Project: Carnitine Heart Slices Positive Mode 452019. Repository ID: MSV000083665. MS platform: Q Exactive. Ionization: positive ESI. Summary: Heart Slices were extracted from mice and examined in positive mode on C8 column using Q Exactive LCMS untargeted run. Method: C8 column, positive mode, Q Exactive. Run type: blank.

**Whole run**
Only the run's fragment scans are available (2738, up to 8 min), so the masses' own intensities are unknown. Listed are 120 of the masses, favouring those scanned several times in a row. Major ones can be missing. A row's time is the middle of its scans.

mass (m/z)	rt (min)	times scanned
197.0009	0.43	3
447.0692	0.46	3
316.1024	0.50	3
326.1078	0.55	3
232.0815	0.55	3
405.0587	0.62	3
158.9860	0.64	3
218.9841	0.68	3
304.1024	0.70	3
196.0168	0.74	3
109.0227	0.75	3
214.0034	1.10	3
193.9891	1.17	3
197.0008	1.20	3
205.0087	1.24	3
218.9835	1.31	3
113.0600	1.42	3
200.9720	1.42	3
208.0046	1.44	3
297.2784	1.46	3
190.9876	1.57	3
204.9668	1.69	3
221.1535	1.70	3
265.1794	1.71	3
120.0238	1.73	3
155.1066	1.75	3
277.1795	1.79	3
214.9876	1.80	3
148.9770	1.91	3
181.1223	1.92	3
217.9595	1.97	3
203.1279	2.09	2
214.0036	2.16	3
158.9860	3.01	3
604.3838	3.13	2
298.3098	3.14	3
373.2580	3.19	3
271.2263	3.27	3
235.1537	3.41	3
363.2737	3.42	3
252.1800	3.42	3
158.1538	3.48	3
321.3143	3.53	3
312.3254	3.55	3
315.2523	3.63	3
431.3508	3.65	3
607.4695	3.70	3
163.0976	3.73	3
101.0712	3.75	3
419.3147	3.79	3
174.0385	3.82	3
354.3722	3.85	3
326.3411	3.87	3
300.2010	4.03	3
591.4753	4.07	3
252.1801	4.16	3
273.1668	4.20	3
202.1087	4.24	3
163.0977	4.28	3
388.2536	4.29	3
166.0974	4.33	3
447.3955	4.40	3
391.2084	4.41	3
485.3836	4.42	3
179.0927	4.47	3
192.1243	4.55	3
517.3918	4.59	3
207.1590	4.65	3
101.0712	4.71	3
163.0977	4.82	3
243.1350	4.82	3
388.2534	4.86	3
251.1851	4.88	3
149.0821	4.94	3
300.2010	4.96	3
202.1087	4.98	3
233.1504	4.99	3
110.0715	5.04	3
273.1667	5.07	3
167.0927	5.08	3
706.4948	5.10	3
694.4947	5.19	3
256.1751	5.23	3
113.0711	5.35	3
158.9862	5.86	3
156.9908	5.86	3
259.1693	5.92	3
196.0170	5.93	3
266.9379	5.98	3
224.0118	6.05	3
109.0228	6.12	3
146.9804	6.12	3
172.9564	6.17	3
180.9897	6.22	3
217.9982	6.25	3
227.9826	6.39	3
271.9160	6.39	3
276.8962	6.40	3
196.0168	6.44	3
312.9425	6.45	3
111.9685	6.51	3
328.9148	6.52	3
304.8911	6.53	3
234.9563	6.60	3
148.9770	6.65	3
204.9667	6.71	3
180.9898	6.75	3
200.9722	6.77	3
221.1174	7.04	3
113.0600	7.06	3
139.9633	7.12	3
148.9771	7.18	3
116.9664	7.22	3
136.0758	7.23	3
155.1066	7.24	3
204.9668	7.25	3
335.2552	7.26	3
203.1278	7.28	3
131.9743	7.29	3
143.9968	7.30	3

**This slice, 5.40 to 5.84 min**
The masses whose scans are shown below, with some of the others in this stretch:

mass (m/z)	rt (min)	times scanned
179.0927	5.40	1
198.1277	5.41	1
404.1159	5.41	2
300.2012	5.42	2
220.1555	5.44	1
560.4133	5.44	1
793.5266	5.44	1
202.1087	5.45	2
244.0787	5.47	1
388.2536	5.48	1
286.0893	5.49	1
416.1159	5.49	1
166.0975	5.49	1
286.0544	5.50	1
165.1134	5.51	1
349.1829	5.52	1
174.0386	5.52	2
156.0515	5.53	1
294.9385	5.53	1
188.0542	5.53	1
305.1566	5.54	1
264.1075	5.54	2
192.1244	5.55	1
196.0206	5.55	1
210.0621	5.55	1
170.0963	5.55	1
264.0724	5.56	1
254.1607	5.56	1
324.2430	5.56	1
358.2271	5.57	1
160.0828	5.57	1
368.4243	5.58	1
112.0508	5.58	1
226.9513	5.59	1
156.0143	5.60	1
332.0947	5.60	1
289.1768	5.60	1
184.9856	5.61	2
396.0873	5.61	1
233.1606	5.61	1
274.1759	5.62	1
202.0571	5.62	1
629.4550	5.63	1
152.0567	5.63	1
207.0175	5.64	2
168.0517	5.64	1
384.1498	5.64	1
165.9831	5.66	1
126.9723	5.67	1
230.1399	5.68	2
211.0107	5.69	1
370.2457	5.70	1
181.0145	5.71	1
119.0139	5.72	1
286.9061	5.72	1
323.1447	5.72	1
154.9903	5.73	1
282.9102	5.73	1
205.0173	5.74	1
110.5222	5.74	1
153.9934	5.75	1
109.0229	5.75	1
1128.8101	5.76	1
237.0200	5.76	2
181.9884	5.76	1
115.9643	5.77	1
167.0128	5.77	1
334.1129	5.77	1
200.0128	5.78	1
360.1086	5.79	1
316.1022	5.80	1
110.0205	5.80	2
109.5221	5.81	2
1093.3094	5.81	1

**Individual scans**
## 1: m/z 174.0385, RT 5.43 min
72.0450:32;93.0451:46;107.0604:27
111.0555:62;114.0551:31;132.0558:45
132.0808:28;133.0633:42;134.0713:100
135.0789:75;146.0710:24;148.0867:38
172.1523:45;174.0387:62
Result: Tentative composition C5H5N5NaO+. Another ion of the same compound would help confirm this. Some main peaks are unassigned, so the spectrum may be mixed.

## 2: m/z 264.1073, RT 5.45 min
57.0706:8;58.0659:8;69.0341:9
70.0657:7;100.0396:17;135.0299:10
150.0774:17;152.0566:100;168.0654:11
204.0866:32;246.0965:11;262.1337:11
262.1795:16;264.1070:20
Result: Tentative composition C10H18NO7+. This spectrum alone may not be enough to confirm it.

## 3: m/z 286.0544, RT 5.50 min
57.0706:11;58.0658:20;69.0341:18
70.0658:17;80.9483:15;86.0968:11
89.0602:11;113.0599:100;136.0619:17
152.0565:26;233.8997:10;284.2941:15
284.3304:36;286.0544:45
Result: By mass alone: 136.0619 C5H6N5+, 113.0599 C6H9O2+, 89.0602 C4H9O2+, 70.0658 C4H8N+, 69.0341 C4H5O+, 58.0658 C3H8N+. Often a marker: 136.0619 (protonated adenine), 70.0658 (proline immonium); isomers are possible.

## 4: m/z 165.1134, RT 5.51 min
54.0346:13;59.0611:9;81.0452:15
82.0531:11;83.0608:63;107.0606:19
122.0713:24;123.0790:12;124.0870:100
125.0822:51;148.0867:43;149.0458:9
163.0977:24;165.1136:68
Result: The ion is C8H13N4+.
Peaks: 165.1136: C8H13N4+ (precursor); 148.0867: C8H10N3+ (NH3 lost); 125.0822: C5H9N4+ (C3H4 lost); 124.0870: C6H10N3+ (C2H3N lost); 123.0790: C6H9N3+•; 122.0713: C6H8N3+ (C2H5N lost); 107.0606: C6H7N2+ (C2H6N2 lost); 83.0608: C4H7N2+ (C4H6N2 lost); 81.0452: C4H5N2+ (C4H8N2 lost); 59.0611: C2H7N2+ (C6H6N2 lost); 54.0346: C3H4N+ (C5H9N3 lost)

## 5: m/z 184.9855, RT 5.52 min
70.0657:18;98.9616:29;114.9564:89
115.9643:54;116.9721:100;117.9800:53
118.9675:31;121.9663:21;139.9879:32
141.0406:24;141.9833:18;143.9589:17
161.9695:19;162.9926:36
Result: Reads as inorganic or metal-containing ion.

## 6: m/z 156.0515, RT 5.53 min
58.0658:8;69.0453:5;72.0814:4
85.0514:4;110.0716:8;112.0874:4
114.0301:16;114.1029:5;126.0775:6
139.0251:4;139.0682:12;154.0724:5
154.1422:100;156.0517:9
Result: No confident match or formula.

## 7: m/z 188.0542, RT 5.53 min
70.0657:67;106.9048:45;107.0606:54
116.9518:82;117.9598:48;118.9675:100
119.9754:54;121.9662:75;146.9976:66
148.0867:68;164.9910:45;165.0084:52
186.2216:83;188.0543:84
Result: By mass alone: 70.0657 C4H8N+. Often a marker: 70.0657 (proline immonium); isomers are possible.

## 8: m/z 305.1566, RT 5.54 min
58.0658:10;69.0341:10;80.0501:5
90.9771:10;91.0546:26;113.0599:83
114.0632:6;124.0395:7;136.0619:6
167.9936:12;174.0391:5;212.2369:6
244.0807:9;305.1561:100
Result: By mass alone: 124.0395 C6H6NO2+, 113.0599 C6H9O2+, 91.0546 C7H7+, 80.0501 C5H6N+, 69.0341 C4H5O+, 58.0658 C3H8N+. Often a marker: 91.0546 (benzyl or tropylium); isomers are possible.

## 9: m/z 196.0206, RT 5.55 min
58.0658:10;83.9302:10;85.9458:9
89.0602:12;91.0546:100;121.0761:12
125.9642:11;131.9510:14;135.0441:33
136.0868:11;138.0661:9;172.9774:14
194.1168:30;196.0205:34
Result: Unassigned.

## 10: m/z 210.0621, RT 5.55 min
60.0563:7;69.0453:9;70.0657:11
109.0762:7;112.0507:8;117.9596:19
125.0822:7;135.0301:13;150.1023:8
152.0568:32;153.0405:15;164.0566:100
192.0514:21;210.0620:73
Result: Ion C7H8N5O3+, likely [M+H]+ of C7H7N5O3; structure open.
Peaks: 210.0620: C7H8N5O3+ (precursor); 192.0514: C7H6N5O2+ (H2O lost); 164.0566: C6H6N5O+ (CH2O2 lost); 153.0405: C5H5N4O2+ (C2H3NO lost); 152.0568: C5H6N5O+ (C2H2O2 lost); 135.0301: C5H3N4O+ (C2H5NO2 lost); 112.0507: C4H6N3O+ (C3H2N2O2 lost); 70.0657: C4H8N+ (C3N4O3 lost); 69.0453: C3H5N2+ (C4H3N3O3 lost)
Candidates for C7H7N5O3 [M+H]+, with the chance of each: O=C(CO)Nc1nc2nc[nH]c2c(=O)[nH]1 (in silico) 13%; O=C(O)CN=c1nc(O)c2nc[nH]c2[nH]1 13%; 6,7-dihydroxy-1,5,6,7-tetrahydroimidazo[1,2-a]purin-9-one, O=c1c2[nH]cnc2nc2n1C(O)C(O)N2 7%; not listed 67%

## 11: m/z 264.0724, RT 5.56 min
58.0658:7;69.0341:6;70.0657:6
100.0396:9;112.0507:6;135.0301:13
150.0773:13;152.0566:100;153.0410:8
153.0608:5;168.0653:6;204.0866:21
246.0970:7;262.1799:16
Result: Neutral losses: C5H7NO3 to 135.0301. Candidate ion formulas, none certain: C10H10N5O4+, score 0.74; C10H18NO3S2+, score 0.10. If right, neutral C10H9N5O4, [M+H]+. Assuming C10H10N5O4+: assigned ions: 168.0653 C8H10NO3+, 153.0410 C5H5N4O2+, 152.0566 C5H6N5O+, 150.0773 C6H8N5+, 135.0301 C5H3N4O+, 112.0507 C4H6N3O+, 100.0396 C4H6NO2+, 69.0341 C4H5O+.

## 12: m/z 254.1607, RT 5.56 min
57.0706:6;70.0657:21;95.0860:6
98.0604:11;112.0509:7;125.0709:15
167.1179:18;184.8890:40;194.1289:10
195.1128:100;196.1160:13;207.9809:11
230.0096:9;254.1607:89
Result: Ion C11H20N5O2+, likely [M+H]+ of C11H19N5O2; structure open.
Peaks: 254.1607: C11H20N5O2+ (precursor); 195.1128: C10H15N2O2+ (CH5N3 lost); 194.1289: C10H16N3O+ (CH4N2O lost); 167.1179: C9H15N2O+ (C2H5N3O lost); 125.0709: C6H9N2O+ (C5H11N3O lost); 112.0509: C4H6N3O+ (C7H14N2O lost); 98.0604: C5H8NO+ (C6H12N4O lost); 95.0860: C7H11+ (C4H9N5O2 lost); 70.0657: C4H8N+ (C7H12N4O2 lost); 57.0706: C4H9+ (C7H11N5O2 lost)
Candidates for C11H19N5O2 [M+H]+, with the chance of each: Verpacamide A, NC(N)=NCCCC1NC(=O)C2CCCN2C1=O 43%; not listed 57%

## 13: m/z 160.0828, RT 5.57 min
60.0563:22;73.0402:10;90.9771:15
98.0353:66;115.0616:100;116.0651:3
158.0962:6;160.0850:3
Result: Ion C4H10N5O2+, likely [M+H]+ of C4H9N5O2; structure open.
Peaks: 160.0850: C4H10N5O2+ (precursor); 98.0353: C3H4N3O+ (CH6N2O lost); 73.0402: C2H5N2O+ (C2H5N3O lost)

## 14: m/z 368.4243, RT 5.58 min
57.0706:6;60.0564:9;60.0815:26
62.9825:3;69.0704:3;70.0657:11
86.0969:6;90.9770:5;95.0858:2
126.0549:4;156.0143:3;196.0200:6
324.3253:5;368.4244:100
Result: The ion is C25H54N+.

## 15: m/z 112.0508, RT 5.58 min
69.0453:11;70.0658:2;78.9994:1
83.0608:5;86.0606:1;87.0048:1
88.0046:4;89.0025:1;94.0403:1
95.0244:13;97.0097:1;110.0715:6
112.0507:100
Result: [M+H]+ of C4H5N3O; a weak lead is Cytosine, N=c1ccnc(O)[nH]1 or something close to it.
Peaks: 112.0507: C4H6N3O+ (precursor); 95.0244: C4H3N2O+ (NH3 lost); 94.0403: C4H4N3+ (H2O lost); 69.0453: C3H5N2+ (HNCO lost)
Candidates for C4H5N3O [M+H]+, with the chance of each: Cytosine, N=c1ccnc(O)[nH]1 46%; Isocytosine, Nc1nc(=O)cc[nH]1 5%; not listed 49%

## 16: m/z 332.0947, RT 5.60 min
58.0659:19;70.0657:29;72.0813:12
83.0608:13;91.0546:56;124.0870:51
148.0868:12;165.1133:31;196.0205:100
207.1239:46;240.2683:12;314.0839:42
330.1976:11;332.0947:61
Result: Tentative composition C11H19NNaO9+. Another ion of the same compound would help confirm this.
Peaks: 332.0947: C11H19NNaO9+ (precursor); 314.0839: C11H17NNaO8+ (H2O lost); 207.1239: C9H19O5+ (C2NNaO4 lost); 165.1133: C7H17O4+ (C4H2NNaO5 lost); 91.0546: C7H7+; 72.0813: C4H10N+; 70.0657: C4H8N+; 58.0659: C3H8N+

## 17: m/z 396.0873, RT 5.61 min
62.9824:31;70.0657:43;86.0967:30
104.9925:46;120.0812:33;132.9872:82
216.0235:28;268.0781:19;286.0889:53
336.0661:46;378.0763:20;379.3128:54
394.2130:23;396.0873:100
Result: Neutral losses: C2H4O2 to 336.0661, C6H12O6 to 216.0235. By mass alone: 120.0812 C8H10N+, 86.0967 C5H12N+, 70.0657 C4H8N+. Often a marker: 120.0812 (phenylalanine immonium), 86.0967 (leucine or isoleucine immonium), 70.0657 (proline immonium); isomers are possible.

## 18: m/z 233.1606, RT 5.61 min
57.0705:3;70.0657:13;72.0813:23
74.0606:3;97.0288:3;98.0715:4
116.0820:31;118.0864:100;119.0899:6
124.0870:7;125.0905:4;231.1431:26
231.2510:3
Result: Tentative composition C9H21N4O3+.
Peaks: 124.0870: C6H10N3+; 118.0864: C5H12NO2+ (C4H9N3O lost); 116.0820: C4H10N3O+ (C5H11NO2 lost); 72.0813: C4H10N+ (C5H11N3O3 lost); 70.0657: C4H8N+ (C5H13N3O3 lost)

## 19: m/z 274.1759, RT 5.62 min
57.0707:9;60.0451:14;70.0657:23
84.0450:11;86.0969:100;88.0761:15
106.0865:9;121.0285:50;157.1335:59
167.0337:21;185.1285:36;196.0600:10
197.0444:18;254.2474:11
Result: Tentative composition C12H24N3O4+.
Peaks: 185.1285: C9H17N2O2+ (C3H7NO2 lost); 157.1335: C8H17N2O+ (C4H7NO3 lost); 121.0285: C7H5O2+; 106.0865: C4H12NO2+ (C8H12N2O2 lost); 88.0761: C4H10NO+ (C8H14N2O3 lost); 86.0969: C5H12N+ (C7H12N2O4 lost); 84.0450: C4H6NO+ (C8H18N2O3 lost); 70.0657: C4H8N+; 60.0451: C2H6NO+; 57.0707: C4H9+
Candidates for C12H23N3O4 [M+H]+, with the chance of each: Ala-Leu-Ala, CC(C)CC(NC(=O)C(C)N)C(=O)NC(C)C(=O)O 19%; Leu-Ala-Ala, CC(C)CC(N)C(=O)NC(C)C(=O)NC(C)C(=O)O 14%; Ala-Ile-Ala, CCC(C)C(NC(=O)C(C)N)C(=O)NC(C)C(=O)O 7%; Ile-Ala-Ala, CCC(C)C(N)C(=O)NC(C)C(=O)NC(C)C(=O)O 6%; not listed 54%

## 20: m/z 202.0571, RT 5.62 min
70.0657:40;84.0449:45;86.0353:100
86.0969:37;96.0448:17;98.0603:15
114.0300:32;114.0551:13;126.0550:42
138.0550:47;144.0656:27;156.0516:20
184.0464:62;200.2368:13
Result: Tentative composition C5H8N5O4+.
Peaks: 184.0464: C5H6N5O3+ (H2O lost); 114.0300: C3H4N3O2+ (C2H4N2O2 lost)

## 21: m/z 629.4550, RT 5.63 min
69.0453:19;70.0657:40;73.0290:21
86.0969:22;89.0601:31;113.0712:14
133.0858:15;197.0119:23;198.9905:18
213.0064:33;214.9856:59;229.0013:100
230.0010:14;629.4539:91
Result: By mass alone: 133.0858 C6H13O3+, 113.0712 C5H9N2O+, 89.0601 C4H9O2+, 86.0969 C5H12N+, 73.0290 C3H5O2+, 70.0657 C4H8N+, 69.0453 C3H5N2+. Often a marker: 89.0601 (polyethylene glycol unit), 86.0969 (leucine or isoleucine immonium), 70.0657 (proline immonium); isomers are possible.

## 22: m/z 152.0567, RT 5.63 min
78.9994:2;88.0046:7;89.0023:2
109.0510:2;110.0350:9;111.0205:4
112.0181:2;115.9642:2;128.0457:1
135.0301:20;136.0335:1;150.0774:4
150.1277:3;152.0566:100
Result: The ion is C5H6N5O+.
Peaks: 152.0566: C5H6N5O+ (precursor); 135.0301: C5H3N4O+ (NH3 lost); 110.0350: C4H4N3O+ (CH2N2 lost); 109.0510: C4H5N4+ (HNCO lost)

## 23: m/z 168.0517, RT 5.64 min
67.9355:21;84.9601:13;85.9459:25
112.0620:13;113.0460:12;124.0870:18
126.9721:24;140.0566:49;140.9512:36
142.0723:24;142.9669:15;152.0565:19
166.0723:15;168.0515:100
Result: Ion C5H6N5O2+, likely [M+H]+ of C5H5N5O2; structure open. Some main peaks are unassigned, so the spectrum may be mixed.

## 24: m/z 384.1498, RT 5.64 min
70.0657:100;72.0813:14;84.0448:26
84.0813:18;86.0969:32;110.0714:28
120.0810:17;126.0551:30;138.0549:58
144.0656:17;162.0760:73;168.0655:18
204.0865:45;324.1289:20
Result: [M+H]+ of C14H25NO11; a weak lead is Glycan Lacto-N-biose, CC(=O)NC1C(O)OC(CO)C(O)C1OC1OC(CO)C(O)C(O)C1O or something close to it.
Peaks: 324.1289: C12H22NO9+ (C2H4O2 lost); 204.0865: C8H14NO5+ (C6H12O6 lost); 168.0655: C8H10NO3+; 162.0760: C6H12NO4+; 144.0656: C6H10NO3+; 138.0549: C7H8NO2+; 126.0551: C6H8NO2+; 120.0810: C8H10N+; 86.0969: C5H12N+; 84.0813: C5H10N+; 84.0448: C4H6NO+; 72.0813: C4H10N+; 70.0657: C4H8N+

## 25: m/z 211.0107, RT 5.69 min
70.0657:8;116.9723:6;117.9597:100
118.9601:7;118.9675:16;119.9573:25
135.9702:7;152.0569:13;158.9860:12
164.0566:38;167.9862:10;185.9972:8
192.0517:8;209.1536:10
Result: Reads as inorganic or metal-containing ion.

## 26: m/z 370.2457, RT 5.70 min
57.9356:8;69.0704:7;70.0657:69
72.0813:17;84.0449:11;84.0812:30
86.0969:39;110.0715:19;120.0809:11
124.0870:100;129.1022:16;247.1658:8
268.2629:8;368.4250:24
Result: By mass alone: 129.1022 C6H13N2O+, 124.0870 C6H10N3+, 120.0809 C8H10N+, 110.0715 C5H8N3+, 86.0969 C5H12N+, 84.0812 C5H10N+, 84.0449 C4H6NO+, 72.0813 C4H10N+, 70.0657 C4H8N+, 69.0704 C5H9+. Often a marker: 110.0715 (histidine immonium), 86.0969 (leucine or isoleucine immonium), 84.0812 (lysine or pipecolate immonium); isomers are possible.

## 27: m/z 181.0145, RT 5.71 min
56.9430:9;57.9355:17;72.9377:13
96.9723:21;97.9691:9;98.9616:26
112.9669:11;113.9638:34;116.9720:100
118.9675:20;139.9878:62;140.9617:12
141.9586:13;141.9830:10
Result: Reads as inorganic or metal-containing ion.

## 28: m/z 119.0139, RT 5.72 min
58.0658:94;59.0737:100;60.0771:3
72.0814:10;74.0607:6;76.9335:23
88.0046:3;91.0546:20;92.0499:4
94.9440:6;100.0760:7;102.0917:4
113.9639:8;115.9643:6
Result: Unknown.

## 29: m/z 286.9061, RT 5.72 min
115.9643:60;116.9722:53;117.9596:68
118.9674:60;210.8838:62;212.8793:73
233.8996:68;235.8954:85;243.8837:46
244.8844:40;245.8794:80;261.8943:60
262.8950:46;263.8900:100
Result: Reads as inorganic or metal-containing ion.

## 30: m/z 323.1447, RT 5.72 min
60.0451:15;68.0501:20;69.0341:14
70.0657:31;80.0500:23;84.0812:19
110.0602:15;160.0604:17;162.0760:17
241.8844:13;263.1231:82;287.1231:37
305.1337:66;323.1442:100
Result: Tentative composition C12H23N2O8+. This spectrum alone may not be enough to confirm it.
Peaks: 323.1442: C12H23N2O8+ (precursor); 305.1337: C12H21N2O7+ (H2O lost); 287.1231: C12H19N2O6+ (2 H2O lost); 263.1231: C10H19N2O6+ (C2H4O2 lost); 162.0760: C6H12NO4+ (C6H11NO4 lost); 160.0604: C6H10NO4+ (C6H13NO4 lost); 110.0602: C6H8NO+; 84.0812: C5H10N+; 80.0500: C5H6N+; 70.0657: C4H8N+; 69.0341: C4H5O+; 68.0501: C4H6N+; 60.0451: C2H6NO+
Candidates for C12H22N2O8 [M+H]+, with the chance of each: 3-O-(N-acetyl-glucosaminyl)-threonine, CC(=O)NC1C(OC(C)C(N)C(=O)O)OC(CO)C(O)C1O 16%; not listed 84%

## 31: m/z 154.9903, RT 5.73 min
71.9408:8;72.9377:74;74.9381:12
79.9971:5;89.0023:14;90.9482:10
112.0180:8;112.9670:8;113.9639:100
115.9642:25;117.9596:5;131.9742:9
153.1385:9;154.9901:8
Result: Reads as inorganic or metal-containing ion.

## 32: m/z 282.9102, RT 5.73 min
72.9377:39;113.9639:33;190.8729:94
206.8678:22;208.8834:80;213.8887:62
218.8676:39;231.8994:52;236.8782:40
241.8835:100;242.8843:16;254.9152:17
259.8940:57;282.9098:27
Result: Reads as inorganic or metal-containing ion.

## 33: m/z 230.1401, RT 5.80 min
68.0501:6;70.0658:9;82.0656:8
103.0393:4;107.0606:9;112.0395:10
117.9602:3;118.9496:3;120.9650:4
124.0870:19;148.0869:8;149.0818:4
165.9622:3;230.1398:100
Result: Tentative composition C12H16N5+. Likely class: Diazines. This scan alone may not settle the call.
Peaks: 230.1398: C12H16N5+ (precursor); 149.0818: C7H9N4+ (C5H7N lost); 148.0869: C8H10N3+ (C4H6N2 lost); 124.0870: C6H10N3+ (C6H6N2 lost); 107.0606: C6H7N2+ (C6H9N3 lost); 82.0656: C5H8N+ (C7H8N4 lost); 70.0658: C4H8N+ (C8H8N4 lost); 68.0501: C4H6N+ (C8H10N4 lost)

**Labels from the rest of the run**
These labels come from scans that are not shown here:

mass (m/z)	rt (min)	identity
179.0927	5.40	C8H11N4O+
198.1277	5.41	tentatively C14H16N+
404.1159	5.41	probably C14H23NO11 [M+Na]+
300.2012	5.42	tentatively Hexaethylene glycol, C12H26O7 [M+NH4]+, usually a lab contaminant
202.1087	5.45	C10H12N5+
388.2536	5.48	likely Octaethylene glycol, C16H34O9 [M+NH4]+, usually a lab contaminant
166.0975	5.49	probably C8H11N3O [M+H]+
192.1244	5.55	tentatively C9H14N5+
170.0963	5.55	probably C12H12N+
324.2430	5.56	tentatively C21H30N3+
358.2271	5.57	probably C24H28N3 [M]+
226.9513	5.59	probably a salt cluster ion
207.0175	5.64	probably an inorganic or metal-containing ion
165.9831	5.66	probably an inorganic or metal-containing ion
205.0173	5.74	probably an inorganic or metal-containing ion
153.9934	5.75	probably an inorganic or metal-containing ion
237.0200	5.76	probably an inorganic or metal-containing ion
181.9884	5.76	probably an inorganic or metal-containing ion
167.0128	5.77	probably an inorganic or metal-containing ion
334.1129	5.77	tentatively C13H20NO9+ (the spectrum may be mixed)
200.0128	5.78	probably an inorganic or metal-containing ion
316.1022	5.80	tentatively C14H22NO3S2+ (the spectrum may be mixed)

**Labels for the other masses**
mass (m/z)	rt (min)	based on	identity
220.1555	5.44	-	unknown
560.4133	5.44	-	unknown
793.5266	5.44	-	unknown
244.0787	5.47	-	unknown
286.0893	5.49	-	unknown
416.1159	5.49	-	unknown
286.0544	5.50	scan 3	unknown
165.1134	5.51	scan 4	C8H13N4+
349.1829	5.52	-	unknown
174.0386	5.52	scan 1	tentatively C5H5N5NaO+ (the spectrum may be mixed)
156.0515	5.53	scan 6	unknown
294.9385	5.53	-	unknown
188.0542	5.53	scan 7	unknown
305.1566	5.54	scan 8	unknown
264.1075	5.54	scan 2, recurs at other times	tentatively C10H18NO7+ (perhaps background, or a peak's tail)
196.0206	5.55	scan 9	unknown
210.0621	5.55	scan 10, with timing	probably C7H7N5O3 [M+H]+, though it may just be [M+2Na-H]+ of the molecule that gives 166.0975 (C8H11N3O)
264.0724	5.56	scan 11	unknown
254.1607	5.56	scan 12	probably C11H19N5O2 [M+H]+
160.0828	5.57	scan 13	probably C4H9N5O2 [M+H]+
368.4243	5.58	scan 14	probably C25H54N+
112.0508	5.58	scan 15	tentatively Cytosine or an isomer, C4H5N3O [M+H]+
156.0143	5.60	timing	probably [M+2Na-H]+ of the molecule that gives 112.0508 (tentatively Cytosine or an isomer)
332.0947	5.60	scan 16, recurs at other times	tentatively C11H19NNaO9+ (perhaps background, or a peak's tail)
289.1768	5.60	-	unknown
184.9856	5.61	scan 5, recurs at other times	probably an inorganic or metal-containing ion (perhaps background, or a peak's tail)
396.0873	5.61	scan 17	unknown
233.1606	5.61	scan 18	tentatively C9H21N4O3+
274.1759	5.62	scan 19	tentatively C12H24N3O4+
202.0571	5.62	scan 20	tentatively C5H8N5O4+
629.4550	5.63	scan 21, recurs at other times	unknown (perhaps background, or a peak's tail)
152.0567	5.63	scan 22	C5H6N5O+
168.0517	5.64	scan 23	probably C5H5N5O2 [M+H]+ (the spectrum may be mixed)
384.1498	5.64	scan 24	tentatively Glycan Lacto-N-biose or an isomer, C14H25NO11 [M+H]+
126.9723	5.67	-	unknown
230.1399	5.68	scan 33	tentatively C12H16N5+
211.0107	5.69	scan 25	probably an inorganic or metal-containing ion
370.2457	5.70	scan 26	unknown
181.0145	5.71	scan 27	probably an inorganic or metal-containing ion
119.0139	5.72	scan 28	unknown
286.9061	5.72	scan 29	probably an inorganic or metal-containing ion
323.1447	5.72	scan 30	tentatively C12H23N2O8+
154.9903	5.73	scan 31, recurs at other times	probably an inorganic or metal-containing ion (perhaps background, or a peak's tail)
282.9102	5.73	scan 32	probably an inorganic or metal-containing ion
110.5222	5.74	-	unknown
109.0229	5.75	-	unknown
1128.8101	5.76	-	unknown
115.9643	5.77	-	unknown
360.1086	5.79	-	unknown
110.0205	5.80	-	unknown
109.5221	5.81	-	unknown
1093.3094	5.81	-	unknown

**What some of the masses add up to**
- At 5.58 min, 2 masses probably come from one molecule, tentatively Cytosine or an isomer (C4H5N3O): 112.0508 [M+H]+ and 156.0143 [M+2Na-H]+.